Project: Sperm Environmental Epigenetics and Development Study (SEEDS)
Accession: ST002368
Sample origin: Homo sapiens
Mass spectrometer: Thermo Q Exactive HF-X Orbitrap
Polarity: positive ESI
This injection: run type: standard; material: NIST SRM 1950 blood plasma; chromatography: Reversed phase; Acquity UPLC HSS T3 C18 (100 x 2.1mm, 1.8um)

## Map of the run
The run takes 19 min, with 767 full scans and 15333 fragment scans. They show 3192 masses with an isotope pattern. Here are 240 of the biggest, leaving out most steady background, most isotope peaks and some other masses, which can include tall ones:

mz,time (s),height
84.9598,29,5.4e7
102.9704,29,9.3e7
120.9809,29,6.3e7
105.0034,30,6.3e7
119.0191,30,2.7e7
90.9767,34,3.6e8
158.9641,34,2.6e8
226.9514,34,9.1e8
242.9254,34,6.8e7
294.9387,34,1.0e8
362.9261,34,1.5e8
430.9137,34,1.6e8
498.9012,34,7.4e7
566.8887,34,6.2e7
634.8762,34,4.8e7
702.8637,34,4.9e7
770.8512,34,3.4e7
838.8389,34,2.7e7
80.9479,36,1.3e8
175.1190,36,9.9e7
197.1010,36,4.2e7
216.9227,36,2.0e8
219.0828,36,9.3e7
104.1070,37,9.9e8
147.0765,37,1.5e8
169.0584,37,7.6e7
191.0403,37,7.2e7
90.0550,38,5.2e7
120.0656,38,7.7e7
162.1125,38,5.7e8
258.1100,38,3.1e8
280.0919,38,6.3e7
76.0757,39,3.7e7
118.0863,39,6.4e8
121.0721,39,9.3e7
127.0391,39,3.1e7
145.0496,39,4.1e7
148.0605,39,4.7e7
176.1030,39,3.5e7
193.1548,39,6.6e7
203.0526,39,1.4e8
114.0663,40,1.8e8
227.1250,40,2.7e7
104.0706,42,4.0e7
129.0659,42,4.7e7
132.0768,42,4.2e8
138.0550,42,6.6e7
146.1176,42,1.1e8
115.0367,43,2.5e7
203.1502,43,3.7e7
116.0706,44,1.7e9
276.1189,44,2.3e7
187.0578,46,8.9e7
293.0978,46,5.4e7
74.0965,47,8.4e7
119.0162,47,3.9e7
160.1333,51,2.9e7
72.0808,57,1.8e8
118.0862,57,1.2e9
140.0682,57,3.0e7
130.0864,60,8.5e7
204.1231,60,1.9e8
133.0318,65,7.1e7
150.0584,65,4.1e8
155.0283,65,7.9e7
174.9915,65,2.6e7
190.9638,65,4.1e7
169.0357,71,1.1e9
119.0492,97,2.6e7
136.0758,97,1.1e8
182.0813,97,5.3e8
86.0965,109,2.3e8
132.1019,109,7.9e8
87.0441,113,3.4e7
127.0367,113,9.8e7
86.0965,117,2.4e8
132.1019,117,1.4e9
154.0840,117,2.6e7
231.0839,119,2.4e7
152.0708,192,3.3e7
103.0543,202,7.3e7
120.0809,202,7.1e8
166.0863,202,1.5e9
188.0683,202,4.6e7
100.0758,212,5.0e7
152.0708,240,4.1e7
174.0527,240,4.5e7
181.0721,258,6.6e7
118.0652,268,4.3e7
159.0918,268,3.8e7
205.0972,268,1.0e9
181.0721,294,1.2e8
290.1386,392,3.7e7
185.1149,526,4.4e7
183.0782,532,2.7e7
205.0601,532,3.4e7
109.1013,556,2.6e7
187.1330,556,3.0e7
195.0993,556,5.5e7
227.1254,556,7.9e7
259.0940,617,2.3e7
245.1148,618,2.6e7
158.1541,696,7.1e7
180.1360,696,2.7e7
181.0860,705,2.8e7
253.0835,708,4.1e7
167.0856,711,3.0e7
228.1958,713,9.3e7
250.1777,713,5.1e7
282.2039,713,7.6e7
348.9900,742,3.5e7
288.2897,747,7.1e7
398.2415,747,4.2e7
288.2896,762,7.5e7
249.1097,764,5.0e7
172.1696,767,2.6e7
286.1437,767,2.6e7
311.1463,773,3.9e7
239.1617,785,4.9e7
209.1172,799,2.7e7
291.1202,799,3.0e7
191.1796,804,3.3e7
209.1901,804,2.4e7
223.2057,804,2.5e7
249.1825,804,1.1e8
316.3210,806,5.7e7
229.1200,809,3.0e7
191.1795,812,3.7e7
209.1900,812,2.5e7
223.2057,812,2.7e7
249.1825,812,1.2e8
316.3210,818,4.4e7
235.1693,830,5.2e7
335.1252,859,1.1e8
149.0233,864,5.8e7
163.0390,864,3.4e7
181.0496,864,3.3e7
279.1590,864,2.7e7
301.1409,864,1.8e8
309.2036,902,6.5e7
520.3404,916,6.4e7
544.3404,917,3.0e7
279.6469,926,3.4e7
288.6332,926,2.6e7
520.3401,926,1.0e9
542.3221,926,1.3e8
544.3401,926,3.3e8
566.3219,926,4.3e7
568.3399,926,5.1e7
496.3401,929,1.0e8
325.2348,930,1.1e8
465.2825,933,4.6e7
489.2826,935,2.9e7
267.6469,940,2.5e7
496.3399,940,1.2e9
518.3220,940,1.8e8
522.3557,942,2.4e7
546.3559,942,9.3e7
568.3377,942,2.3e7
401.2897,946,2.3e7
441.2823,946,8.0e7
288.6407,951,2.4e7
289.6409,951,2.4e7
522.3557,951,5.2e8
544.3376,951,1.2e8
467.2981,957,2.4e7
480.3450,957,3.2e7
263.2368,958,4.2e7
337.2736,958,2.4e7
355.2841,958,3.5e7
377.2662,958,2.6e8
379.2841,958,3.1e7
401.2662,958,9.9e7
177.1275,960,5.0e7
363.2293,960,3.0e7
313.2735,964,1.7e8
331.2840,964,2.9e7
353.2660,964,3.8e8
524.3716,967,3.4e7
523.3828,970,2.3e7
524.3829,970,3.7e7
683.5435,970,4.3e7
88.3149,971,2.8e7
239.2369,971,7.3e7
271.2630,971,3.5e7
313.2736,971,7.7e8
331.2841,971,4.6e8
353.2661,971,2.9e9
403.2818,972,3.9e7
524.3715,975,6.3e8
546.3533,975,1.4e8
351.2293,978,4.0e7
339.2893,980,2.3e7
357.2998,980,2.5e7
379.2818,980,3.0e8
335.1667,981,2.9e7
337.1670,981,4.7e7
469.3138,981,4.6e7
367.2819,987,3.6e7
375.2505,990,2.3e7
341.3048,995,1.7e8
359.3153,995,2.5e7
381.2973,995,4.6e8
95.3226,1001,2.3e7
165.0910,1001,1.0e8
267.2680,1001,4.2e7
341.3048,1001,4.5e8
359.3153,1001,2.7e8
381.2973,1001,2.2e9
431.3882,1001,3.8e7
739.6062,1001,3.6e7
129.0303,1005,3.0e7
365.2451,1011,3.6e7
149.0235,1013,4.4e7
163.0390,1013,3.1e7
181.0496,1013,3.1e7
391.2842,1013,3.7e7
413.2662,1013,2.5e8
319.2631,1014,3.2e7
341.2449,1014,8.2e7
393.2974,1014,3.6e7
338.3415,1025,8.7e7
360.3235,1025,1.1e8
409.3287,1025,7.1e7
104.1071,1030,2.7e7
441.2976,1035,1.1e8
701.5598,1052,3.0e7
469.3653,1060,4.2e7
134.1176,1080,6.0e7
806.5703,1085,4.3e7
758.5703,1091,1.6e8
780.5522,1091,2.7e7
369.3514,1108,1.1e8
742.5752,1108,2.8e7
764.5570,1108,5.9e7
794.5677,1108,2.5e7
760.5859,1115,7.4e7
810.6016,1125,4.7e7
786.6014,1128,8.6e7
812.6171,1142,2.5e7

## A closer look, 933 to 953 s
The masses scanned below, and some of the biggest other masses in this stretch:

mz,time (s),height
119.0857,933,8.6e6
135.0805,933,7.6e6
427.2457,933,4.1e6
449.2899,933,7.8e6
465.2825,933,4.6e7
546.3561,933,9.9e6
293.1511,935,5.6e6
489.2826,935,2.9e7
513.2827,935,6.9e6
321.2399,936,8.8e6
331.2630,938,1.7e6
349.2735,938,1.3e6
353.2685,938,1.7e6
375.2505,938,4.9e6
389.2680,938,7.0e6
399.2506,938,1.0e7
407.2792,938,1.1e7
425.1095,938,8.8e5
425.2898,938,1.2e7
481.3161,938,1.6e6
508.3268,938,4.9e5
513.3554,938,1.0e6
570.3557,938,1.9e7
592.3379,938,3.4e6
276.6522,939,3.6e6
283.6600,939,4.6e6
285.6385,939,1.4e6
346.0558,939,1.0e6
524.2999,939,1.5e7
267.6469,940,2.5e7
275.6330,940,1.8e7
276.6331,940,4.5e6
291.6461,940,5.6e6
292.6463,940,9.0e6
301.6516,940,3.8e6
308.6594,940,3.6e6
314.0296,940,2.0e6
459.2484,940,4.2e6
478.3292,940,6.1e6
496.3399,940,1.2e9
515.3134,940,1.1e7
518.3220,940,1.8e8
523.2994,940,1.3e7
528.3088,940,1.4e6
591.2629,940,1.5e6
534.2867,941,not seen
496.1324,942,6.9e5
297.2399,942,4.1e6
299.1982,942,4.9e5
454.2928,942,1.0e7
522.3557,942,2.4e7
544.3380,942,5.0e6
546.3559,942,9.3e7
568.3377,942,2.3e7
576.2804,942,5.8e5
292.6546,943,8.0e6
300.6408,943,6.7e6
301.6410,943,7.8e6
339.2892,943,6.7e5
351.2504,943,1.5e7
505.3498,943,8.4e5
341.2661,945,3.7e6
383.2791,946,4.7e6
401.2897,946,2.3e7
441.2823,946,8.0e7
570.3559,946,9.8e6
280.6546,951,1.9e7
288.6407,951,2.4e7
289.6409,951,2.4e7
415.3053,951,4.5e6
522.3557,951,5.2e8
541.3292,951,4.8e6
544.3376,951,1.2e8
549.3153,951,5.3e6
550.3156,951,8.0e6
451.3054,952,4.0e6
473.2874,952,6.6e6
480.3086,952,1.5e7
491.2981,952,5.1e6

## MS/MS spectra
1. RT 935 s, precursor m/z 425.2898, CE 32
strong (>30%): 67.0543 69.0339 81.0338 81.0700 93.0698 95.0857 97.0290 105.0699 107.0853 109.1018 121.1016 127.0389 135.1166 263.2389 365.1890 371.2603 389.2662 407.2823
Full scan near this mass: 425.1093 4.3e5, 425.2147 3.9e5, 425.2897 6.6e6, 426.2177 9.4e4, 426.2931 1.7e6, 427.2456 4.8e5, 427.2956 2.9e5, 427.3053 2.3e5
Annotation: Ion formula C24H41O6+; adduct and structure open.
Peak assignments:
- m/z 67.0543 C5H7+
- m/z 69.0339 C4H5O+
- m/z 81.0338 C5H5O+
- m/z 81.0700 C6H9+
- m/z 93.0698 C7H9+
- m/z 95.0857 C7H11+
- m/z 97.0290 C5H5O2+
- m/z 105.0699 C8H9+
- m/z 107.0853 C8H11+
- m/z 109.1018 C8H13+
- m/z 121.1016 C9H13+
- m/z 127.0389 C6H7O3+
- m/z 135.1166 C10H15+

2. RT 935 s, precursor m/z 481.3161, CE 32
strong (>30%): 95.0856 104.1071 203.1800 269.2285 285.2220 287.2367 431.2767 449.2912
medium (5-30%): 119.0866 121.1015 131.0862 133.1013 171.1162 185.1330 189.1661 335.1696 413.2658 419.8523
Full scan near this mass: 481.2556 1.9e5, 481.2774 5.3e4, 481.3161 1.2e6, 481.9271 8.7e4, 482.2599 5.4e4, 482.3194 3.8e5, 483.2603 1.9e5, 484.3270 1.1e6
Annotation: C27H45O7+; most likely C27H44O7 as [M+H]+. No structure assigned.
Peak assignments:
- m/z 95.0856 C7H11+
- m/z 121.1015 C9H13+
- m/z 131.0862 C10H11+
- m/z 133.1013 C10H13+
- m/z 171.1162 C13H15+
- m/z 185.1330 C14H17+
- m/z 203.1800 C15H23+
- m/z 285.2220 C20H29O+ (C7H16O6 lost)
- m/z 287.2367 C20H31O+ (C7H14O6 lost)
- m/z 449.2912 C26H41O6+ (CH4O lost)

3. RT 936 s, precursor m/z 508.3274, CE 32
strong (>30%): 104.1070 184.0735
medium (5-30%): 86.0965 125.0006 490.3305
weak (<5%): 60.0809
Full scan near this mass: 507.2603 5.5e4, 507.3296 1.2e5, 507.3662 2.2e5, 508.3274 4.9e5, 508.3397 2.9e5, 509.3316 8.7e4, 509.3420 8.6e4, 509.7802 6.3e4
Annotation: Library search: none. No confident formula. Small ions: 104.1070 C5H14NO+, 86.0965 C5H12N+. Often a marker: 104.1070 (choline); isomers are possible.

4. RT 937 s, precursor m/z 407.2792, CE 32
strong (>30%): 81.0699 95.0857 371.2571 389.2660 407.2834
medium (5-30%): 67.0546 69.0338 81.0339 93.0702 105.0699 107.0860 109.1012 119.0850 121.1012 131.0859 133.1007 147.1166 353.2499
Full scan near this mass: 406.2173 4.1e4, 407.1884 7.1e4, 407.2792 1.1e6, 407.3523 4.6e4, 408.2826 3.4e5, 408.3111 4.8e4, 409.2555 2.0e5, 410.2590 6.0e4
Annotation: Elutes with scan 1, and together they fit one molecule, C24H40O6, as [M+H]+ there and [M+H-H2O]+ here. Going by this scan only: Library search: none. No confident formula. Precursor loses 2 H2O to 371.2571. Small ions: 147.1166 C11H15+, 131.0859 C10H11+, 121.1012 C9H13+, 109.1012 C8H13+, 107.0860 C8H11+, 105.0699 C8H9+, 95.0857 C7H11+, 93.0702 C7H9+, 81.0699 C6H9+, 81.0339 C5H5O+, 69.0338 C4H5O+, 67.0546 C5H7+.

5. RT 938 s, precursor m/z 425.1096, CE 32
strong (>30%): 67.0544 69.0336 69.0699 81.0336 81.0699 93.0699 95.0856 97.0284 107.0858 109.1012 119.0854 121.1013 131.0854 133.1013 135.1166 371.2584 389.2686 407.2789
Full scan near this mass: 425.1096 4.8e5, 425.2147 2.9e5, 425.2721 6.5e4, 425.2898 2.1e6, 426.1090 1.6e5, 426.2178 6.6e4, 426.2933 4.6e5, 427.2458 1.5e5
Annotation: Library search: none. No confident formula. Small ions: 135.1166 C10H15+, 133.1013 C10H13+, 131.0854 C10H11+, 121.1013 C9H13+, 119.0854 C9H11+, 109.1012 C8H13+, 107.0858 C8H11+, 97.0284 C5H5O2+, 95.0856 C7H11+, 93.0699 C7H9+, 81.0699 C6H9+, 81.0336 C5H5O+, 69.0699 C5H9+, 69.0336 C4H5O+, 67.0544 C5H7+. The spectrum may be mixed.

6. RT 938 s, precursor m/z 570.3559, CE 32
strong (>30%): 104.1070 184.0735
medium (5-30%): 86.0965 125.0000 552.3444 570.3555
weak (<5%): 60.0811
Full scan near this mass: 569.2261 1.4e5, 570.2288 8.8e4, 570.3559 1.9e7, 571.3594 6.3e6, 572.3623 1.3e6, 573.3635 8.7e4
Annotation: Fragments are those of a lysophosphatidylcholine. Mass fits LPC 22:5, C30H52NO7P, as [M+H]+.
Peak assignments:
- m/z 60.0811 C3H10N+
- m/z 86.0965 C5H12N+
- m/z 104.1070 C5H14NO+
- m/z 125.0000 C2H6O4P+
- m/z 184.0735 C5H15NO4P+
- m/z 552.3444 C30H51NO6P+ (H2O lost)
- m/z 570.3555 precursor

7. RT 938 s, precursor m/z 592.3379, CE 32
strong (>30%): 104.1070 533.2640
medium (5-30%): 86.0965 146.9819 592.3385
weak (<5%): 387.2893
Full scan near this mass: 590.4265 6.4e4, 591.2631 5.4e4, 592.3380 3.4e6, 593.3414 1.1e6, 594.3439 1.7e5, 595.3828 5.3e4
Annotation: Comes out with scan 6, and together they fit one molecule, C30H52NO7P, as [M+H]+ there and [M+Na]+ here. A weak lead: LPC 22:5, C30H52NO7P, [M+Na]+.
Peak assignments:
- m/z 86.0965 C5H12N+
- m/z 104.1070 C5H14NO+
- m/z 146.9819 C2H5NaO4P+
- m/z 533.2640 C27H43NaO7P+ (C3H9N lost)
- m/z 592.3385 precursor

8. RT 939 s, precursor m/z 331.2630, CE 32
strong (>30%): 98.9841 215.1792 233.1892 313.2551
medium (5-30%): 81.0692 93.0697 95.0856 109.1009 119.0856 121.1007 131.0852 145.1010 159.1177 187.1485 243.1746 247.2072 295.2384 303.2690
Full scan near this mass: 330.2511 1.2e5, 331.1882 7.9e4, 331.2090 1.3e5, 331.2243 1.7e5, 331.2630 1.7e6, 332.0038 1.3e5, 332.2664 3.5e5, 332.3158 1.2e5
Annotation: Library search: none. No confident formula. Precursor loses CO to 303.2690. Small ions: 145.1010 C11H13+, 131.0852 C10H11+, 119.0856 C9H11+, 109.1009 C8H13+, 95.0856 C7H11+, 93.0697 C7H9+.

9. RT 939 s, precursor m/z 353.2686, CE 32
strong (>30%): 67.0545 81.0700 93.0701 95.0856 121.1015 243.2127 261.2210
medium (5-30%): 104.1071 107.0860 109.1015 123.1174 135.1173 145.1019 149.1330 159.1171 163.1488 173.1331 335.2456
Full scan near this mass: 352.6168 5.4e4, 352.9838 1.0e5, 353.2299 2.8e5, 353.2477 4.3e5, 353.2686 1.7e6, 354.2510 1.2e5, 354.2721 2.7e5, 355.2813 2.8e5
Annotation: A weak lead: MG 18:3, C21H36O4, [M+H]+.
Peak assignments:
- m/z 67.0545 C5H7+
- m/z 81.0700 C6H9+
- m/z 93.0701 C7H9+
- m/z 95.0856 C7H11+
- m/z 107.0860 C8H11+
- m/z 109.1015 C8H13+
- m/z 121.1015 C9H13+
- m/z 123.1174 C9H15+
- m/z 135.1173 C10H15+
- m/z 145.1019 C11H13+
- m/z 149.1330 C11H17+
- m/z 159.1171 C12H15+
- m/z 163.1488 C12H19+ (C9H18O4 lost)
- m/z 173.1331 C13H17+
- m/z 261.2210 C18H29O+ (C3H8O3 lost)

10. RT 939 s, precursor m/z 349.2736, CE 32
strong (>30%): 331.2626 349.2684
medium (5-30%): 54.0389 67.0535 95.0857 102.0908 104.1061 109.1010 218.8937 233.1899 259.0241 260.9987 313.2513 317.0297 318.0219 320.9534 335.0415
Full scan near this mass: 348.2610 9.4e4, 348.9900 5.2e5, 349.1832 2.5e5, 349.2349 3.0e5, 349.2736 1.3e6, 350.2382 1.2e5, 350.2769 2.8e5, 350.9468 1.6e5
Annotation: Best ion formula, uncertain: C22H37O3+.

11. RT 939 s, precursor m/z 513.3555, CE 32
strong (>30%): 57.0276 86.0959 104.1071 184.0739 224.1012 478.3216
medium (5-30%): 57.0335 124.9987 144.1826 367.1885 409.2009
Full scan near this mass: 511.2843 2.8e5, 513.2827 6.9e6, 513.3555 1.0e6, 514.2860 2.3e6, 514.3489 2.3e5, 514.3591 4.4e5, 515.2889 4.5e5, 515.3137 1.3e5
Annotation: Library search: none. No confident formula. Small ions: 104.1071 C5H14NO+, 57.0335 C3H5O+. Often a marker: 104.1071 (choline); isomers are possible. The spectrum may be mixed.

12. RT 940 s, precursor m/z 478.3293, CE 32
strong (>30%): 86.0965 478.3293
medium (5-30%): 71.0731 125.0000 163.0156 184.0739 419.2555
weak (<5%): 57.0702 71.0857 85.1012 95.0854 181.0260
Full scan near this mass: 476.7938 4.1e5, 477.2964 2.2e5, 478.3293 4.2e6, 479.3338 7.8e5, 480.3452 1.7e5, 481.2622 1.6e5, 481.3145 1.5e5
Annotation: Probably LPC 16:0, C24H50NO7P, as [M+H-H2O]+.
Peak assignments:
- m/z 57.0702 C4H9+
- m/z 71.0857 C5H11+
- m/z 86.0965 C5H12N+
- m/z 95.0854 C7H11+
- m/z 125.0000 C2H6O4P+
- m/z 163.0156 C5H8O4P+
- m/z 181.0260 C5H10O5P+
- m/z 184.0739 C5H15NO4P+
- m/z 419.2555 C21H40O6P+ (C3H9N lost)
- m/z 478.3293 precursor

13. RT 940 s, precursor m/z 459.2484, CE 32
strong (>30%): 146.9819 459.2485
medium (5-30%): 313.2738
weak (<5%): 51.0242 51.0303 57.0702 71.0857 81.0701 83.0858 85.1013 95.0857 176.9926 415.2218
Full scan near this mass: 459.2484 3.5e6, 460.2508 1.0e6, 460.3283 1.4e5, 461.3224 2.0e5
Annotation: Best ion formula, uncertain: C21H41NaO7P+. Class: Glycerophospholipids.
Possible structures for C21H41O7P [M+Na]+ (probability):
- CCCCCCCCCCCCCCCC(=O)OCC(O)COP1(=O)OCCO1 (in silico): 12%
- none of these: 88%
Peak assignments:
- m/z 57.0702 C4H9+
- m/z 71.0857 C5H11+
- m/z 85.1013 C6H13+
- m/z 95.0857 C7H11+
- m/z 146.9819 C2H5NaO4P+
- m/z 313.2738 C19H37O3+ (C2H4NaO4P lost)
- m/z 415.2218 C19H37NaO6P+ (C2H4O lost)
- m/z 459.2485 precursor

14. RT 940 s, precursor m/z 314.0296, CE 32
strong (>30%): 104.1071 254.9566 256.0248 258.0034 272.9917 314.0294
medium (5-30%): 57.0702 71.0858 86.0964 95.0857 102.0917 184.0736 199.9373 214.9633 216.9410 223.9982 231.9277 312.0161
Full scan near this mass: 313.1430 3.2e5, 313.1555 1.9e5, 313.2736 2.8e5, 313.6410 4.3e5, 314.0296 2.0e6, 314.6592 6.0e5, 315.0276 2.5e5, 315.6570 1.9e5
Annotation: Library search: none. No confident formula. Precursor loses C3H9N to 254.9566. Small ions: 104.1071 C5H14NO+, 102.0917 C5H12NO+, 95.0857 C7H11+, 86.0964 C5H12N+, 71.0858 C5H11+, 57.0702 C4H9+. Often a marker: 104.1071 (choline); isomers are possible.

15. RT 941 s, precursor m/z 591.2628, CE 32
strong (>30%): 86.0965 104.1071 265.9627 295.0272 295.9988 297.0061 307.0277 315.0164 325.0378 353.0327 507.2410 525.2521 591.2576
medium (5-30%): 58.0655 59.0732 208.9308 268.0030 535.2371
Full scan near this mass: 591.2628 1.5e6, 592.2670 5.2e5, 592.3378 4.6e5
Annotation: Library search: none. No confident formula. Small ions: 104.1071 C5H14NO+, 86.0965 C5H12N+, 58.0655 C3H8N+. Often a marker: 104.1071 (choline); isomers are possible.

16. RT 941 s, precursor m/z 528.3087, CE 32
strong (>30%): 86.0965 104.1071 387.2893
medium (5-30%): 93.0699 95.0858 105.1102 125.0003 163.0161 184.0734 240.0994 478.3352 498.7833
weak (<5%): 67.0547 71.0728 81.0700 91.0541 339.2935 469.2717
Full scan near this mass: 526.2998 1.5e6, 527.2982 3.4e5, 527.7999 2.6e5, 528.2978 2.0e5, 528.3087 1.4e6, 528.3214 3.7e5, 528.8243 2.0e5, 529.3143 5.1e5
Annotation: Best ion formula, uncertain: C27H47NO7P+.
Peak assignments:
- m/z 67.0547 C5H7+
- m/z 81.0700 C6H9+
- m/z 86.0965 C5H12N+
- m/z 91.0541 C7H7+
- m/z 93.0699 C7H9+
- m/z 95.0858 C7H11+
- m/z 104.1071 C5H14NO+
- m/z 125.0003 C2H6O4P+
- m/z 163.0161 C5H8O4P+
- m/z 184.0734 C5H15NO4P+
- m/z 240.0994 C8H19NO5P+
- m/z 387.2893 C25H39O3+ (C2H8NO4P lost)
- m/z 469.2717 C25H42O6P+ (C2H5NO lost)

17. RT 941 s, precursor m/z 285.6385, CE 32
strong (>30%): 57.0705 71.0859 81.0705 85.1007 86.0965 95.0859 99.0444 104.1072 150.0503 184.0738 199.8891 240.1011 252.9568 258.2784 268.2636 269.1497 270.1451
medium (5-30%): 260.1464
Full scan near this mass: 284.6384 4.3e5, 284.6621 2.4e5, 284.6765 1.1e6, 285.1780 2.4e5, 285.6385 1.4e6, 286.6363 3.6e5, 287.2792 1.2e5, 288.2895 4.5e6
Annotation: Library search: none. No confident formula. Small ions: 81.0705 C6H9+, 71.0859 C5H11+, 57.0705 C4H9+.

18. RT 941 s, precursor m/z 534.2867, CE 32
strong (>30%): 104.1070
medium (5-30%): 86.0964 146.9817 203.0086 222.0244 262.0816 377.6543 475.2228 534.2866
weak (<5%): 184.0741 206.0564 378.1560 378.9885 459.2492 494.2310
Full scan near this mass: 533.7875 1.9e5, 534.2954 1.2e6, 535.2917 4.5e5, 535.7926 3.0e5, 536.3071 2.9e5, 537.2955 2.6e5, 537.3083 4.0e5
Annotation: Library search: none. No confident formula. Small ions: 104.1070 C5H14NO+, 86.0964 C5H12N+. Often a marker: 104.1070 (choline); isomers are possible.

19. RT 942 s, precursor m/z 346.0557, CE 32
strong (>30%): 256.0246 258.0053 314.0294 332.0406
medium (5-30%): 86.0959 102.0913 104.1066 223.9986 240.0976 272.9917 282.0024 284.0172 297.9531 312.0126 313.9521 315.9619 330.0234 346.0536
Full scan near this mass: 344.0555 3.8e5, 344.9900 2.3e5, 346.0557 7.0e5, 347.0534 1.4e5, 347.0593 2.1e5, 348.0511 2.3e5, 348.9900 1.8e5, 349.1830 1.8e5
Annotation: Likely metal adduct ion.

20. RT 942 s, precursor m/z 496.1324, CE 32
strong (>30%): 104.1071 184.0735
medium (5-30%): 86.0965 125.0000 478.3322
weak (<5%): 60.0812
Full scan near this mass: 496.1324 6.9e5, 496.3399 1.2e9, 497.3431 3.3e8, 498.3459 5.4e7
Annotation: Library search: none. Ranked ion formulas (unconfirmed): C22H23N3NaO9+ 0.47. Small ions: 104.1071 C5H14NO+, 86.0965 C5H12N+. Often a marker: 104.1071 (choline); isomers are possible. The spectrum may be mixed.

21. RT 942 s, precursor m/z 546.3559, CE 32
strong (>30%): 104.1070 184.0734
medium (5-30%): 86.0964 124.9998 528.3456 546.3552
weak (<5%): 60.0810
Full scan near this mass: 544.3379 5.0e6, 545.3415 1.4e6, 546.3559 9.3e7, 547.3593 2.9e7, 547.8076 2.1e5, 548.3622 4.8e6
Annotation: Level 3: LPC 20:3 | C28H52NO7P | [M+H]+.
Peak assignments:
- m/z 60.0810 C3H10N+
- m/z 86.0964 C5H12N+
- m/z 104.1070 C5H14NO+
- m/z 124.9998 C2H6O4P+
- m/z 184.0734 C5H15NO4P+
- m/z 528.3456 C28H51NO6P+ (H2O lost)
- m/z 546.3552 precursor

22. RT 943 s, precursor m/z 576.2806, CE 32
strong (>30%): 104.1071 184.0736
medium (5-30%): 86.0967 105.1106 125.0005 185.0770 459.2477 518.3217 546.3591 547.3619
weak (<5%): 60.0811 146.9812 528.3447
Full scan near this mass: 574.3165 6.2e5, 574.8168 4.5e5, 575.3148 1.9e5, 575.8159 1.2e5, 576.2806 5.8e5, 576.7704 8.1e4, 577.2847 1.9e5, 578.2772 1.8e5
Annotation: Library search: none. No confident formula. Small ions: 104.1071 C5H14NO+, 86.0967 C5H12N+. Often a marker: 104.1071 (choline); isomers are possible.

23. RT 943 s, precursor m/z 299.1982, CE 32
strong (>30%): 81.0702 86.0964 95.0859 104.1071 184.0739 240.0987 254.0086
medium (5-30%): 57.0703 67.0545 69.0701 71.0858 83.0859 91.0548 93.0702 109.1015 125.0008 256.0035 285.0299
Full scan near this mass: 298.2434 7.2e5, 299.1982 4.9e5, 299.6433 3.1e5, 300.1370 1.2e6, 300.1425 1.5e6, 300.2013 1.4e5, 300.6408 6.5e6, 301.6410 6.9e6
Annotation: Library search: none. No confident formula. Small ions: 109.1015 C8H13+, 104.1071 C5H14NO+, 95.0859 C7H11+, 93.0702 C7H9+, 91.0548 C7H7+, 86.0964 C5H12N+, 83.0859 C6H11+, 81.0702 C6H9+, 71.0858 C5H11+, 69.0701 C5H9+, 67.0545 C5H7+, 57.0703 C4H9+. Often a marker: 104.1071 (choline), 91.0548 (benzyl or tropylium); isomers are possible. The spectrum may be mixed.

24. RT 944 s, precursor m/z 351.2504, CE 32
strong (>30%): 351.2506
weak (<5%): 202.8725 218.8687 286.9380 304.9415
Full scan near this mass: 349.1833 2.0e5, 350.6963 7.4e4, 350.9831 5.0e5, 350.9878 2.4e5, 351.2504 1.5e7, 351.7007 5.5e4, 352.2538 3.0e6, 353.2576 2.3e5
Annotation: Ion formula C19H36NaO4+; adduct and structure open. Another ion of the same compound would help confirm this.

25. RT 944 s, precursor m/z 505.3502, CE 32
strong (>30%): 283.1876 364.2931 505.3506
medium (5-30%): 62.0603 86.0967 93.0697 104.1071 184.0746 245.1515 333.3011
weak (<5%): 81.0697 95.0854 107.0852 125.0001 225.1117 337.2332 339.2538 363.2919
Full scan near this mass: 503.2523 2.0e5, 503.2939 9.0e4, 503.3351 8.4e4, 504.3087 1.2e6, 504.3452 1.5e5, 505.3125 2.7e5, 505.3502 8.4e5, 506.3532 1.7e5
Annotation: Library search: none. No confident formula. Small ions: 107.0852 C8H11+, 104.1071 C5H14NO+, 95.0854 C7H11+, 93.0697 C7H9+, 86.0967 C5H12N+, 81.0697 C6H9+, 62.0603 C2H8NO+.

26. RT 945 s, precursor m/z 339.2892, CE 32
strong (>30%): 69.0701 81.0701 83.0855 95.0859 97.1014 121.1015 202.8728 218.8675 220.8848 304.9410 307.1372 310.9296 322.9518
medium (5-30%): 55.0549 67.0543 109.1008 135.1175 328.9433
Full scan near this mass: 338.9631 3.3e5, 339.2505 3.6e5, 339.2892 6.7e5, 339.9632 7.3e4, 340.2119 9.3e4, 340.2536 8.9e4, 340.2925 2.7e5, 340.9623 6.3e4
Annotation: Best ion formula, uncertain: C21H39O3+. Some main peaks are unassigned, so the spectrum may be mixed. The spectrum may be mixed.

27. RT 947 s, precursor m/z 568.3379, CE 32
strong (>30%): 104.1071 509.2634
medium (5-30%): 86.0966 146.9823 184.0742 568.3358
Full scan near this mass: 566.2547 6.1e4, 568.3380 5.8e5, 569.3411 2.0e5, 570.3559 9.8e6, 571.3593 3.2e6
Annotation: Comes out with scan 21, and together they fit one molecule, C28H52NO7P, as [M+H]+ there and [M+Na]+ here. A weak lead: LPC 20:3, C28H52NO7P, [M+Na]+.
Peak assignments:
- m/z 86.0966 C5H12N+
- m/z 104.1071 C5H14NO+
- m/z 146.9823 C2H5NaO4P+
- m/z 509.2634 C25H43NaO7P+ (C3H9N lost)
- m/z 568.3358 precursor

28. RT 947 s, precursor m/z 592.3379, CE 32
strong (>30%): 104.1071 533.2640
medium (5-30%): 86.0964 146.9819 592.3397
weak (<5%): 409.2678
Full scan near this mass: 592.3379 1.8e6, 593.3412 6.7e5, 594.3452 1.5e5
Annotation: Appears at about the same time as scan 6, and together they fit one molecule, C30H52NO7P, as [M+H]+ there and [M+Na]+ here. A weak lead: LPC 22:5, C30H52NO7P, [M+Na]+.
Peak assignments:
- m/z 86.0964 C5H12N+
- m/z 104.1071 C5H14NO+
- m/z 146.9819 C2H5NaO4P+
- m/z 533.2640 C27H43NaO7P+ (C3H9N lost)
- m/z 592.3397 precursor

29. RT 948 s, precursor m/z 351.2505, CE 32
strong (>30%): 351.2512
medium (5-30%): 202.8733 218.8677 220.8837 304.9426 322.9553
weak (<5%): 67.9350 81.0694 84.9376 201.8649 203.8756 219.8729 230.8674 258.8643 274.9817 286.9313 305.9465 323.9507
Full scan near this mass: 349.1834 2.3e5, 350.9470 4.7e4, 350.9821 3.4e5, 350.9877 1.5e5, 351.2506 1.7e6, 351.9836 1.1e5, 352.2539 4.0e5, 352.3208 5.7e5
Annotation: Ion formula C19H36NaO4+; adduct and structure open. Another ion of the same compound would help confirm this.

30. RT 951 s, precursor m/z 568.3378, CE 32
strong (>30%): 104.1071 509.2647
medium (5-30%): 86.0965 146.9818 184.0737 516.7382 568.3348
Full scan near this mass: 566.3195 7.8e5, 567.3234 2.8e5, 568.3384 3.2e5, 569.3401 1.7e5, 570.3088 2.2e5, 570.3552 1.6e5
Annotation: Comes out with scan 21, and the two masses fit one molecule, C28H52NO7P, as [M+H]+ there and [M+Na]+ here. A weak lead: LPC 20:3, C28H52NO7P, [M+Na]+.
Peak assignments:
- m/z 86.0965 C5H12N+
- m/z 104.1071 C5H14NO+
- m/z 146.9818 C2H5NaO4P+
- m/z 509.2647 C25H43NaO7P+ (C3H9N lost)
- m/z 568.3348 precursor

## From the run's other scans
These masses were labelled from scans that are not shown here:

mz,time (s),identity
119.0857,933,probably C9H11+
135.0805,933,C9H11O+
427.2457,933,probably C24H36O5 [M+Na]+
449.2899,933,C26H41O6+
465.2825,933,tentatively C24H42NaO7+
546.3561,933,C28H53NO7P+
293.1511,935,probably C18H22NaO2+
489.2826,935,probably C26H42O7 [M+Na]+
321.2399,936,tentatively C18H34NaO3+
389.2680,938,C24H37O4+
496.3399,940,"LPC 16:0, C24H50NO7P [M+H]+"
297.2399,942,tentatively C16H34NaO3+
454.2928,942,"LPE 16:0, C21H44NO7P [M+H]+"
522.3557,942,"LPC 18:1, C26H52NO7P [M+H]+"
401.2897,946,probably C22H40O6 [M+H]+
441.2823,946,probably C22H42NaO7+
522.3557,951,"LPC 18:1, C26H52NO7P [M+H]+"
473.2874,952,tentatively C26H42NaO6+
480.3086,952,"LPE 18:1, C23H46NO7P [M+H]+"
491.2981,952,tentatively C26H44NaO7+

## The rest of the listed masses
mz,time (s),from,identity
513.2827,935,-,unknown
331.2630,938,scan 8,unknown
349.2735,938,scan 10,tentatively C22H37O3+
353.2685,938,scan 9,"tentatively MG 18:3, C21H36O4 [M+H]+"
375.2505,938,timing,probably [M+Na]+ of the molecule that gives 353.2685 (tentatively MG 18:3)
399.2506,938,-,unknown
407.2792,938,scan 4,unknown
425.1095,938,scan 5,unknown
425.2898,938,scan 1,C24H41O6+
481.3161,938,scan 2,probably C27H44O7 [M+H]+
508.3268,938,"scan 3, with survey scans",probably an isotope peak of 507.3242
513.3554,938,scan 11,unknown
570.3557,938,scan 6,"LPC 22:5, C30H52NO7P [M+H]+"
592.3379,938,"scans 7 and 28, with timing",probably [M+Na]+ of the molecule that gives 570.3557 (LPC 22:5)
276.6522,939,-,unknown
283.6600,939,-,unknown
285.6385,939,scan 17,unknown
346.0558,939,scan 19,probably a metal adduct ion
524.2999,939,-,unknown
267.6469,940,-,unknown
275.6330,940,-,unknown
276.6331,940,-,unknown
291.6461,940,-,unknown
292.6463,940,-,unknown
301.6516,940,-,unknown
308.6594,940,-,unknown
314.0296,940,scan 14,unknown
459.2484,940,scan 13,tentatively C21H41NaO7P+
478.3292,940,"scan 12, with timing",probably [M+H-H2O]+ of the molecule that gives 496.3399 (LPC 16:0)
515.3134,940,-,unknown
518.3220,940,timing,probably [M+Na]+ of the molecule that gives 496.3399 (LPC 16:0)
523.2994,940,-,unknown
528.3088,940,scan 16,tentatively C27H47NO7P+
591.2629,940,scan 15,unknown
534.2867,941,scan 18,unknown
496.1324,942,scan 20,unknown
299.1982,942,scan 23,unknown
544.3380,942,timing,probably [M+Na]+ of the molecule that gives 522.3557 (LPC 18:1)
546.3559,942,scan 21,"LPC 20:3, C28H52NO7P [M+H]+"
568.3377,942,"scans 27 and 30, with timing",probably [M+Na]+ of the molecule that gives 546.3559 (LPC 20:3)
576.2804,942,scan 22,unknown
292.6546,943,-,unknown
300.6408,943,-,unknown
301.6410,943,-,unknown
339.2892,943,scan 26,tentatively C21H39O3+ (the spectrum may be mixed)
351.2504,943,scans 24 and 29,probably C19H36NaO4+
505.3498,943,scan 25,unknown
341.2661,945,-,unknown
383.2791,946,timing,probably [M+H-H2O]+ of the molecule that gives 401.2897 (C22H40O6)
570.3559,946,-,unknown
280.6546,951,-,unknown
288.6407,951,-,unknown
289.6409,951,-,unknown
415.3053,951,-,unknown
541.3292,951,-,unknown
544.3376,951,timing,probably [M+Na]+ of the molecule that gives 522.3557 (LPC 18:1)
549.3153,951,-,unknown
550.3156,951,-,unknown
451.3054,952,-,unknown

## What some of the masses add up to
- At 938 s, 2 masses probably come from one molecule, LPC 22:5 (C30H52NO7P): 570.3557 [M+H]+ and 592.3379 [M+Na]+.
- At 938 s, 2 masses probably come from one molecule, tentatively MG 18:3 (C21H36O4): 353.2685 [M+H]+ and 375.2505 [M+Na]+.
- At 940 s, 3 masses probably come from one molecule, LPC 16:0 (C24H50NO7P): 496.3399 [M+H]+, 518.3220 [M+Na]+ and 478.3292 [M+H-H2O]+.
- At 942 s, 2 masses probably come from one molecule, LPC 20:3 (C28H52NO7P): 546.3559 [M+H]+ and 568.3377 [M+Na]+.
- At 942 s, 2 masses probably come from one molecule, LPC 18:1 (C26H52NO7P): 522.3557 [M+H]+ and 544.3380 [M+Na]+.
- At 946 s, 2 masses probably come from one molecule, C22H40O6: 401.2897 [M+H]+ and 383.2791 [M+H-H2O]+.
- At 951 s, 2 masses probably come from one molecule, LPC 18:1 (C26H52NO7P): 522.3557 [M+H]+ and 544.3376 [M+Na]+.